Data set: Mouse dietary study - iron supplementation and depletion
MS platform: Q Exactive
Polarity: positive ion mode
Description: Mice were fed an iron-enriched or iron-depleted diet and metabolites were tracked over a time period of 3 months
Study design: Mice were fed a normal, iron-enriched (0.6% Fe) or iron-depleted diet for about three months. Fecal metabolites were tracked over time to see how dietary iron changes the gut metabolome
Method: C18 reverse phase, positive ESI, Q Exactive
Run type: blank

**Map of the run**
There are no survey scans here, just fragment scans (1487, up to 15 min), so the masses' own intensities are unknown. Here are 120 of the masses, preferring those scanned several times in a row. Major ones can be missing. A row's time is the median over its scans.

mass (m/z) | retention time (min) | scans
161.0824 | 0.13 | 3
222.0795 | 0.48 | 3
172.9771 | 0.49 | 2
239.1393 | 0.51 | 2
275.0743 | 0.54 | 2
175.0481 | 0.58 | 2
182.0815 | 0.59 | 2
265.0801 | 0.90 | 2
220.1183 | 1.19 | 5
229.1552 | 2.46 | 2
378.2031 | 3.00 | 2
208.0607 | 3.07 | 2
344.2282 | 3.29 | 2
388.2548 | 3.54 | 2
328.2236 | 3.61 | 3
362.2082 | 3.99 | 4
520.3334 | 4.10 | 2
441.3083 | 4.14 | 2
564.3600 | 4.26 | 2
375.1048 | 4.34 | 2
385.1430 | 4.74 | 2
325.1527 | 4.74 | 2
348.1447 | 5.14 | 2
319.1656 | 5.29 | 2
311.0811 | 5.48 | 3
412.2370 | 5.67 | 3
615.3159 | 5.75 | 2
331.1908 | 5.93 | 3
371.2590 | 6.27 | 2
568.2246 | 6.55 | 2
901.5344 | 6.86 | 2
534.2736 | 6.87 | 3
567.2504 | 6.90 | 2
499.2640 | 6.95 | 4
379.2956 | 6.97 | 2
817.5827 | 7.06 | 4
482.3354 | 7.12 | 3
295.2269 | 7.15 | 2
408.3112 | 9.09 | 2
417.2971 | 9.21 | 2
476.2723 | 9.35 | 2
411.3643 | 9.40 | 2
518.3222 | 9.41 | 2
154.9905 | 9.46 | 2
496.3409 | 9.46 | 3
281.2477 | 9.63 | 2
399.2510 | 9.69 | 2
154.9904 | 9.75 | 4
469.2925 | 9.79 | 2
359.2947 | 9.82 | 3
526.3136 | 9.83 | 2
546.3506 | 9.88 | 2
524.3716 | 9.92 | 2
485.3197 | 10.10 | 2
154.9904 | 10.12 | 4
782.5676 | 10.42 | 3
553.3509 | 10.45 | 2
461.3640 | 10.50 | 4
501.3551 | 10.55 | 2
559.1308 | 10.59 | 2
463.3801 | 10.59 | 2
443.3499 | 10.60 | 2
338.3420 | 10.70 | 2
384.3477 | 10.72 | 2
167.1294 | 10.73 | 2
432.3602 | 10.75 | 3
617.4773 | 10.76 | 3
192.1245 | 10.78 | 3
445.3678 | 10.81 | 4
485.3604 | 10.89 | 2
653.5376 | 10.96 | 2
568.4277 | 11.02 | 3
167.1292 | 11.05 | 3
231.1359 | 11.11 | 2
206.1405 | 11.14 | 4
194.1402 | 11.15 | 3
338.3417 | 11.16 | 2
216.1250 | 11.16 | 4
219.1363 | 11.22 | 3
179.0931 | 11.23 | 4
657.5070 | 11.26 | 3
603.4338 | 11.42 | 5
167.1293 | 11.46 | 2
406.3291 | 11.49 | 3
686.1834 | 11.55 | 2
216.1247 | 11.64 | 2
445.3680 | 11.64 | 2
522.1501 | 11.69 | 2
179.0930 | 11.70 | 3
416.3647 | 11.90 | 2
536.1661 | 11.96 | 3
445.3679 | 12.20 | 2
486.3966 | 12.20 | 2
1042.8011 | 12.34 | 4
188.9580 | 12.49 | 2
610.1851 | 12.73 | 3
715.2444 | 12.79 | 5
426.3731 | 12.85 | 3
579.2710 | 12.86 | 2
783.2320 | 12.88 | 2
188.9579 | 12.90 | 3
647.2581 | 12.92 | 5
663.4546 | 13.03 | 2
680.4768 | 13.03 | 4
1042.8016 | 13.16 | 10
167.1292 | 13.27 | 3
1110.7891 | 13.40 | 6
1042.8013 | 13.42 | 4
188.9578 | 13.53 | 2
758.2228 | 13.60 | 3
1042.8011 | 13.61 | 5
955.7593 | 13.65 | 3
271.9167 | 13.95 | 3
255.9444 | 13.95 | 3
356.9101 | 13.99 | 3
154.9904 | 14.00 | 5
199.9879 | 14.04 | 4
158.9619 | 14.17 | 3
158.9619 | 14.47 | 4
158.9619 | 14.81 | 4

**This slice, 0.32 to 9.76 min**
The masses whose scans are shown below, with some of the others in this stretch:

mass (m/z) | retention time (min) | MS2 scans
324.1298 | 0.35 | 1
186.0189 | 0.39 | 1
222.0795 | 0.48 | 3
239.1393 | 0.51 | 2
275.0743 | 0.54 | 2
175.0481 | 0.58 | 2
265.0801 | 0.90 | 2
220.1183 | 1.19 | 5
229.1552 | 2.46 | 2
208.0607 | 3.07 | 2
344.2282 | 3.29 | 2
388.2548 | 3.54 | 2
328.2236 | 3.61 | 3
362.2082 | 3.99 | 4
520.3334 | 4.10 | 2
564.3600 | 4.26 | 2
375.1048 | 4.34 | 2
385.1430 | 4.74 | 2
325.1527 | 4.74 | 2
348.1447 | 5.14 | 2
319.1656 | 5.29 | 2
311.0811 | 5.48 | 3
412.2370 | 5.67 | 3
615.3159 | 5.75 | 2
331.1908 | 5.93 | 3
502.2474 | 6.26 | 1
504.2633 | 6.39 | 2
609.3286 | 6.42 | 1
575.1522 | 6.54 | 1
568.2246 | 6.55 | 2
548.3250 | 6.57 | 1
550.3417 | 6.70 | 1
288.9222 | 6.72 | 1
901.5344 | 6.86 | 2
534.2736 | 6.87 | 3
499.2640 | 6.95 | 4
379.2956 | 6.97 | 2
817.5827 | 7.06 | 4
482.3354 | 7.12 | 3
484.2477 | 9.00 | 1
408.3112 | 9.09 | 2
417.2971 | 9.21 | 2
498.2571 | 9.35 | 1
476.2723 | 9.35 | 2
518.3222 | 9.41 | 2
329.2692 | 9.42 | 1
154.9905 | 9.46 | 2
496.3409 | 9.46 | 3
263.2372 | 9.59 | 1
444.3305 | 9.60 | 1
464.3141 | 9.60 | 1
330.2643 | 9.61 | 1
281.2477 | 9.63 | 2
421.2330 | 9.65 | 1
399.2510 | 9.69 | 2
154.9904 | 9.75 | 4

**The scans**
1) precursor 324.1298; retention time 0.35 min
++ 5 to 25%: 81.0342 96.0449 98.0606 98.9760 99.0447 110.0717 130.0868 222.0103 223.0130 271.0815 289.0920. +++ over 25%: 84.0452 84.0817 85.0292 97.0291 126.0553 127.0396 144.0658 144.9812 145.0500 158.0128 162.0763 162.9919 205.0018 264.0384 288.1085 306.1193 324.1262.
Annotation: Neutral losses: H2O to 306.1193, 2 H2O to 288.1085, C6H10O5 to 162.0763, C6H12O6 to 144.0658. By mass alone: 145.0500 C6H9O4+, 144.0658 C6H10NO3+, 130.0868 C6H12NO2+, 127.0396 C6H7O3+, 126.0553 C6H8NO2+, 110.0717 C5H8N3+, 99.0447 C5H7O2+, 98.0606 C5H8NO+, 97.0291 C5H5O2+, 96.0449 C5H6NO+, 85.0292 C4H5O2+, 84.0452 C4H6NO+, 81.0342 C5H5O+.

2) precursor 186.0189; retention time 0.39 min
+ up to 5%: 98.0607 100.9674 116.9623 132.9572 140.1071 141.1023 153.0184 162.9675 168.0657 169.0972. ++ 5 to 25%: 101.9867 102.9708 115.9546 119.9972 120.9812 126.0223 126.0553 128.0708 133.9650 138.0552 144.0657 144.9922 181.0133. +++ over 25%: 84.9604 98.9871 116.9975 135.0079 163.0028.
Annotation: Likely calcium adduct ion: CaC4H8N3O3+. Confidence 0.68.

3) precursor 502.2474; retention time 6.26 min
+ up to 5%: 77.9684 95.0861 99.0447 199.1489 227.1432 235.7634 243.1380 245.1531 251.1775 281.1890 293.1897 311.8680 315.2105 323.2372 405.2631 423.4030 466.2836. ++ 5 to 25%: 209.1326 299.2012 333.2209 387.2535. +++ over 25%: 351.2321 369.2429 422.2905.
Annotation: Composition C24H40NO8S+; not identified further.

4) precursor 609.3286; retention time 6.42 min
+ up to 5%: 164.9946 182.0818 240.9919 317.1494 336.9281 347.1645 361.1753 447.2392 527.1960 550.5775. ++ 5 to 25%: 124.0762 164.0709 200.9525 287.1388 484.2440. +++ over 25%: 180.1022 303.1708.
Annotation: C33H45N4O7+; most likely C33H44N4O7 as [M+H]+. No structure assigned. Confidence 0.86. Class: Tetrapyrroles and derivatives.
Peak assignments: 124.0762 C7H10NO+; 164.0709 C9H10NO2+; 180.1022 C10H14NO2+; 287.1388 C16H19N2O3+; 303.1708 C17H23N2O3+; 317.1494 C17H21N2O4+; 484.2440 C26H34N3O6+

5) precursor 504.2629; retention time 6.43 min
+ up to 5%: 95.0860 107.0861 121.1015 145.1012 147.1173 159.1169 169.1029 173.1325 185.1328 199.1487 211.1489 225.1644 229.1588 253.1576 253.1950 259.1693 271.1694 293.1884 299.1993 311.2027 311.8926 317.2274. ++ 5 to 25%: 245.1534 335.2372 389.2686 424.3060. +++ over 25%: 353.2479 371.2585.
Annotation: C24H42NO8S+; most likely C24H38O8S as [M+NH4]+. No structure assigned.

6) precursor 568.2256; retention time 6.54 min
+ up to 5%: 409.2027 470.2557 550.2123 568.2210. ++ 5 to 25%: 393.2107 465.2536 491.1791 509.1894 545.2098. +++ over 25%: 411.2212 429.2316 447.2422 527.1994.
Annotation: Ranked ion formulas (unconfirmed): C34H35NO5P+, score 0.13.

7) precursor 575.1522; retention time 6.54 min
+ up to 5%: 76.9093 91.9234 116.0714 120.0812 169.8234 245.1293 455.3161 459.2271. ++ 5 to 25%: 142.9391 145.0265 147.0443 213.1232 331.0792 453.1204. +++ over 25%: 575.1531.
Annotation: By mass alone: 120.0812 C8H10N+, 116.0714 C5H10NO2+.

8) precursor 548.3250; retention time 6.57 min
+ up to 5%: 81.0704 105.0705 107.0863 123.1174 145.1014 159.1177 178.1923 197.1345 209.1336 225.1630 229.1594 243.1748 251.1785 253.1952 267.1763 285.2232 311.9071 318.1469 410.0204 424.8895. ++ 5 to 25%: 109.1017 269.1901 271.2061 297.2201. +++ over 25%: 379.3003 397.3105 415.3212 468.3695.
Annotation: Composition C27H50NO8S+; not identified further.

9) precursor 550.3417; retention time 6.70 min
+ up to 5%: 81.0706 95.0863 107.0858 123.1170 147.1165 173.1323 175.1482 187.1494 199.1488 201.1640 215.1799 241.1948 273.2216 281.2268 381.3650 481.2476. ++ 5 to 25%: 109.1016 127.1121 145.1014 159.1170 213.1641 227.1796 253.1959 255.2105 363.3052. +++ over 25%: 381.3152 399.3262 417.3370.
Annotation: C27H52NO8S+; most likely C27H48O8S as [M+NH4]+. No structure assigned.

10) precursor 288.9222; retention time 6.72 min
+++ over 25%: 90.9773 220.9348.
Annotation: Likely inorganic or metal-containing ion. This scan alone may not settle the call. Confidence 0.78.

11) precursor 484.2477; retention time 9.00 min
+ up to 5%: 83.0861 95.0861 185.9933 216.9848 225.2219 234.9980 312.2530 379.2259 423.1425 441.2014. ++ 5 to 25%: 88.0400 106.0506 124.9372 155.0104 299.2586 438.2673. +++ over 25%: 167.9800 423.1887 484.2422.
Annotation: By mass alone: 106.0506 C3H8NO3+, 88.0400 C3H6NO2+.

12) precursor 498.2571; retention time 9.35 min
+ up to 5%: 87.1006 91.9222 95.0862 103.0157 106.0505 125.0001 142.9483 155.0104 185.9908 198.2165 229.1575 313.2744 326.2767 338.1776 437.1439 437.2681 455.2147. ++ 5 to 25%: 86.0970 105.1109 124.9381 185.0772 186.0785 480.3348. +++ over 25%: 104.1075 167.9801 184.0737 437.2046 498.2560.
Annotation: By mass alone: 104.1075 C5H14NO+, 86.0970 C5H12N+.

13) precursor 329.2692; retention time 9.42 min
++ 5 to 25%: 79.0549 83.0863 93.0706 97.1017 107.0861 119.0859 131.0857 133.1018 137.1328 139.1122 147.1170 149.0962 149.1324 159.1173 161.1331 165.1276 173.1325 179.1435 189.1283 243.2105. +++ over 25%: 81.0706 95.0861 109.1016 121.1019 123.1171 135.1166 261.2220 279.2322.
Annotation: A weak lead: FA 18:1;O2 methyl ester, C19H36O4, [M+H]+. Confidence 0.67.
Peak assignments: 79.0549 C6H7+; 81.0706 C6H9+; 83.0863 C6H11+; 93.0706 C7H9+; 95.0861 C7H11+; 97.1017 C7H13+; 107.0861 C8H11+; 109.1016 C8H13+; 119.0859 C9H11+; 121.1019 C9H13+; 123.1171 C9H15+; 131.0857 C10H11+; 133.1018 C10H13+; 135.1166 C10H15+; 137.1328 C10H17+; 139.1122 C9H15O+; 147.1170 C11H15+; 149.0962 C10H13O+; 149.1324 C11H17+; 159.1173 C12H15+; 161.1331 C12H17+; 165.1276 C11H17O+; 173.1325 C13H17+; 179.1435 C12H19O+; 243.2105 C18H27+; 261.2220 C18H29O+; 279.2322 C18H31O2+

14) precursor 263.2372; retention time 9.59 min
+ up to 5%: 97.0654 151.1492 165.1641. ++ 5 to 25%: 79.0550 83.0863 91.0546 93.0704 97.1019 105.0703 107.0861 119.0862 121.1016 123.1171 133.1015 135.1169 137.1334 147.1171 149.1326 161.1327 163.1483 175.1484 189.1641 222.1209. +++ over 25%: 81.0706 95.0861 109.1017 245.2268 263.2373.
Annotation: Composition C18H31O+; not identified further. Confidence 1.00. Class: Fatty Acyls.
Peak assignments: 79.0550 C6H7+; 81.0706 C6H9+; 83.0863 C6H11+; 91.0546 C7H7+; 93.0704 C7H9+; 95.0861 C7H11+; 97.0654 C6H9O+; 97.1019 C7H13+; 105.0703 C8H9+; 107.0861 C8H11+; 109.1017 C8H13+; 119.0862 C9H11+; 121.1016 C9H13+; 123.1171 C9H15+; 133.1015 C10H13+; 135.1169 C10H15+; 137.1334 C10H17+; 147.1171 C11H15+; 149.1326 C11H17+; 151.1492 C11H19+; 161.1327 C12H17+; 163.1483 C12H19+; 165.1641 C12H21+; 175.1484 C13H19+; 189.1641 C14H21+; 245.2268 C18H29+; 263.2373 C18H31O+ precursor

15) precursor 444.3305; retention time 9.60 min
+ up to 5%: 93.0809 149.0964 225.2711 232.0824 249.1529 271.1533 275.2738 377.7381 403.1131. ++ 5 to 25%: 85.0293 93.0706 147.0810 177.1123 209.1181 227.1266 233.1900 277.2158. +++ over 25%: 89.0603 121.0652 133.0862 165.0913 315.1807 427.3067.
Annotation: Likely CC(C)(C)CC(C)(C)c1ccc(OCCOCCOCCOCCOCCO)cc1 (C24H42O6, [M+NH4]+). Confidence 0.76. Class: Benzene and substituted derivatives.
Chance of each structure for C24H42O6 [M+NH4]+: 0.76 CC(C)(C)CC(C)(C)c1ccc(OCCOCCOCCOCCOCCO)cc1; 0.24 not listed
Peak assignments: 85.0293 C4H5O2+; 93.0706 C7H9+; 121.0652 C8H9O+; 147.0810 C10H11O+; 165.0913 C10H13O2+; 209.1181 C12H17O3+; 233.1900 C16H25O+ (piece *CCOc1ccc(C(C)(C)CC(C)(C)C)cc1); 315.1807 C16H27O6+ (piece *c1ccc(OCCOCCOCCOCCOCCO)cc1); 427.3067 C24H43O6+

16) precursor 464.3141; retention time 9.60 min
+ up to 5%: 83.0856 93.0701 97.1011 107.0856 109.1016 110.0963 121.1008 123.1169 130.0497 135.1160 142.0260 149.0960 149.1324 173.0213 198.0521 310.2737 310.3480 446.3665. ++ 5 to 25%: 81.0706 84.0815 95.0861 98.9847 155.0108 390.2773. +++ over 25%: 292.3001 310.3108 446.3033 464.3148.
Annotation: C23H47NO6P+; most likely C23H46NO6P as [M+H]+. No structure assigned. Confidence 0.96. Class: Glycerophospholipids.
Chance of each structure for C23H46NO6P [M+H]+: 0.13 CCCCCC=CCC=CCCCCCCCCNCCOP(=O)(O)OCC(O)CO (in silico); 0.87 not listed
Peak assignments: 81.0706 C6H9+; 84.0815 C5H10N+; 95.0861 C7H11+; 98.9847 H4O4P+; 155.0108 C3H8O5P+; 292.3001 C20H38N+; 310.3108 C20H40NO+; 390.2773 C20H41NO4P+; 446.3033 C23H45NO5P+; 464.3148 C23H47NO6P+ precursor

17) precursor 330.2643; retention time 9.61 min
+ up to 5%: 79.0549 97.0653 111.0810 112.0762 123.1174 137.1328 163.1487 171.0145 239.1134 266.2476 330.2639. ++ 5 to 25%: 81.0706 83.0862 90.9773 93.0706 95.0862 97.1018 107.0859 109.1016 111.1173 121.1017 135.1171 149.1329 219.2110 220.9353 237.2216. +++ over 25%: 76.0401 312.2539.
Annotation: Putatively 3-hydroxyhexadecanoyl glycine (C18H35NO4, [M+H]+): CCCCCCCCCCCCCC(O)CC(=O)NCC(=O)O Chain isomers are possible. (Carboxylic acids and derivatives).
Peak assignments: 76.0401 C2H6NO2+; 79.0549 C6H7+; 81.0706 C6H9+; 83.0862 C6H11+; 93.0706 C7H9+; 95.0862 C7H11+; 97.0653 C6H9O+; 97.1018 C7H13+; 107.0859 C8H11+; 109.1016 C8H13+; 111.0810 C7H11O+; 111.1173 C8H15+; 112.0762 C6H10NO+; 121.1017 C9H13+; 123.1174 C9H15+; 135.1171 C10H15+; 137.1328 C10H17+; 149.1329 C11H17+; 163.1487 C12H19+; 219.2110 C16H27+; 237.2216 C16H29O+; 266.2476 C17H32NO+; 312.2539 C18H34NO3+; 330.2639 C18H36NO4+ precursor

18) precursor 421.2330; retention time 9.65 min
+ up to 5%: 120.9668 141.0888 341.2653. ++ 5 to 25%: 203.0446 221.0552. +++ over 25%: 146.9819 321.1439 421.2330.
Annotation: C18H39NaO7P+; most likely C18H39O7P as [M+Na]+. No structure assigned. Confidence 1.00. Class: Organic phosphoric acids and derivatives.
Chance of each structure for C18H39O7P [M+Na]+: 0.17 Tri(butoxyethyl)phosphate, CCCCOCCOP(=O)(OCCOCCCC)OCCOCCCC; 0.83 not listed
Peak assignments: 141.0888 C6H14NaO2+; 146.9819 C2H5NaO4P+; 203.0446 C6H13NaO4P+; 221.0552 C6H15NaO5P+; 321.1439 C12H27NaO6P+; 421.2330 C18H39NaO7P+ precursor

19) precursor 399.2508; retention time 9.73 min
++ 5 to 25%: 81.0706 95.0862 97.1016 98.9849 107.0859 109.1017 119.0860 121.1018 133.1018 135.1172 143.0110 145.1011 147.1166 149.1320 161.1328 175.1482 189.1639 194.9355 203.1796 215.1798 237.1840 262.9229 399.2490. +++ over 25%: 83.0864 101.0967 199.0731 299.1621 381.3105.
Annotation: Elutes with scan 18, and together they fit one molecule, C18H39O7P, as [M+Na]+ there and [M+H]+ here. Tentatively Tri(butoxyethyl)phosphate, CCCCOCCOP(=O)(OCCOCCCC)OCCOCCCC (C18H39O7P, [M+H]+). Confidence 0.58. Class: Organic phosphoric acids and derivatives.
Chance of each structure for C18H39O7P [M+H]+: 0.58 Tri(butoxyethyl)phosphate, CCCCOCCOP(=O)(OCCOCCCC)OCCOCCCC; 0.42 not listed
Peak assignments: 81.0706 C6H9+; 83.0864 C6H11+; 95.0862 C7H11+; 97.1016 C7H13+; 98.9849 H4O4P+; 101.0967 C6H13O+; 107.0859 C8H11+; 109.1017 C8H13+; 119.0860 C9H11+; 121.1018 C9H13+; 133.1018 C10H13+; 135.1172 C10H15+; 143.0110 C2H8O5P+; 145.1011 C11H13+; 147.1166 C11H15+; 149.1320 C11H17+; 161.1328 C12H17+; 175.1482 C13H19+; 189.1639 C14H21+; 199.0731 C6H16O5P+; 203.1796 C15H23+; 215.1798 C16H23+; 299.1621 C12H28O6P+; 399.2490 C18H40O7P+ precursor

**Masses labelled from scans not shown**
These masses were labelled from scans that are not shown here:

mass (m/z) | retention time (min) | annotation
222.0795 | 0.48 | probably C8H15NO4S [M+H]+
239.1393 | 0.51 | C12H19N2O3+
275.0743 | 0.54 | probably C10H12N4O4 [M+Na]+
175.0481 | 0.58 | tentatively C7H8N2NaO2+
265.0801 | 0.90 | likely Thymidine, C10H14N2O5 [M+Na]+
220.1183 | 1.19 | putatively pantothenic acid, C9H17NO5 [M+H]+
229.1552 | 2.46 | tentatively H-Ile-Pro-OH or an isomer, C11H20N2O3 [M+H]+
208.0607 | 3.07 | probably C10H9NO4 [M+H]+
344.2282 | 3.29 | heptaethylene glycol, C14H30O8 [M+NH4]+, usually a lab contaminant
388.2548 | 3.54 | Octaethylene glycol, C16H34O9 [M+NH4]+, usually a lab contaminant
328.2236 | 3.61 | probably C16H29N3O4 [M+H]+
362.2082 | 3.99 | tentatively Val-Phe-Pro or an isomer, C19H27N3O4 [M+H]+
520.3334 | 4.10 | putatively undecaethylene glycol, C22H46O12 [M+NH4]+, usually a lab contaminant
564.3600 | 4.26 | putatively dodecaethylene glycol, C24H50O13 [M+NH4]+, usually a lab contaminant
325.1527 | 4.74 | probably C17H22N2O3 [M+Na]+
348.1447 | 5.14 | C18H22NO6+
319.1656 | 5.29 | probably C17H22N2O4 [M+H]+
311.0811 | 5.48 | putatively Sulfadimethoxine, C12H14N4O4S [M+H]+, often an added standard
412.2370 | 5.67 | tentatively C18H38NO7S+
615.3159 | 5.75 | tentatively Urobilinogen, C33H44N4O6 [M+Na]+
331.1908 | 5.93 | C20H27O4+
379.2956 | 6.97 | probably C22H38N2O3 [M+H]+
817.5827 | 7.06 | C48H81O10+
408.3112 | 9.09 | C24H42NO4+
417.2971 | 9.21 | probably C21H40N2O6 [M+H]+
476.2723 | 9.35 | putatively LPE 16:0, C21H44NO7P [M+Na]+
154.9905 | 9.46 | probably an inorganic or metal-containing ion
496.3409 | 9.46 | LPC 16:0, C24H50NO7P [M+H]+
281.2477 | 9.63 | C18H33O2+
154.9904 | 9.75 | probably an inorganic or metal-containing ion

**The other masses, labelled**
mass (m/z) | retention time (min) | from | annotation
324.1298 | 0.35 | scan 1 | unlabelled
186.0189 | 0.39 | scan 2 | probably a calcium adduct ion
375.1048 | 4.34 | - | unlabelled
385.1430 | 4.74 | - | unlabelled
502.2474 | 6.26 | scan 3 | probably C24H40NO8S+
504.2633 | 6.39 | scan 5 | probably C24H38O8S [M+NH4]+
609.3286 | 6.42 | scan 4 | probably C33H44N4O7 [M+H]+
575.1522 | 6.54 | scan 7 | unlabelled
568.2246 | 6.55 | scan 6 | unlabelled
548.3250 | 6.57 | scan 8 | probably C27H50NO8S+
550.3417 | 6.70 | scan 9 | probably C27H48O8S [M+NH4]+
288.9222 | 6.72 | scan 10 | probably an inorganic or metal-containing ion
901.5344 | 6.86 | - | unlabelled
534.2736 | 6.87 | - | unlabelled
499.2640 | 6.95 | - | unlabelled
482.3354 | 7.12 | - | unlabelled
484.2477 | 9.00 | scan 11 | unlabelled
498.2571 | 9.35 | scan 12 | unlabelled
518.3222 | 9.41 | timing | probably [M+Na]+ of the molecule that gives 496.3409 (LPC 16:0)
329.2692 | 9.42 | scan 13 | tentatively FA 18:1;O2 methyl ester, C19H36O4 [M+H]+
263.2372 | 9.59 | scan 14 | C18H31O+
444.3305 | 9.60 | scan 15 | likely CC(C)(C)CC(C)(C)c1ccc(OCCOCCOCCOCCOCCO)cc1, C24H42O6 [M+NH4]+, usually a lab contaminant
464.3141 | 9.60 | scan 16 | probably C23H46NO6P [M+H]+
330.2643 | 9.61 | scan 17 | putatively 3-hydroxyhexadecanoyl glycine or an isomer, C18H35NO4 [M+H]+
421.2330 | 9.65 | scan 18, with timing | probably [M+Na]+ of the molecule that gives 399.2510 (tentatively Tri(butoxyethyl)phosphate), usually a lab contaminant
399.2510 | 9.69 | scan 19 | tentatively Tri(butoxyethyl)phosphate, C18H39O7P [M+H]+, usually a lab contaminant

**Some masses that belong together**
- At 9.46 min, 2 masses probably come from one molecule, LPC 16:0 (C24H50NO7P): 496.3409 [M+H]+ and 518.3222 [M+Na]+.
- At 9.69 min, 2 masses probably come from one molecule, tentatively Tri(butoxyethyl)phosphate (C18H39O7P), usually a lab contaminant: 399.2510 [M+H]+ and 421.2330 [M+Na]+.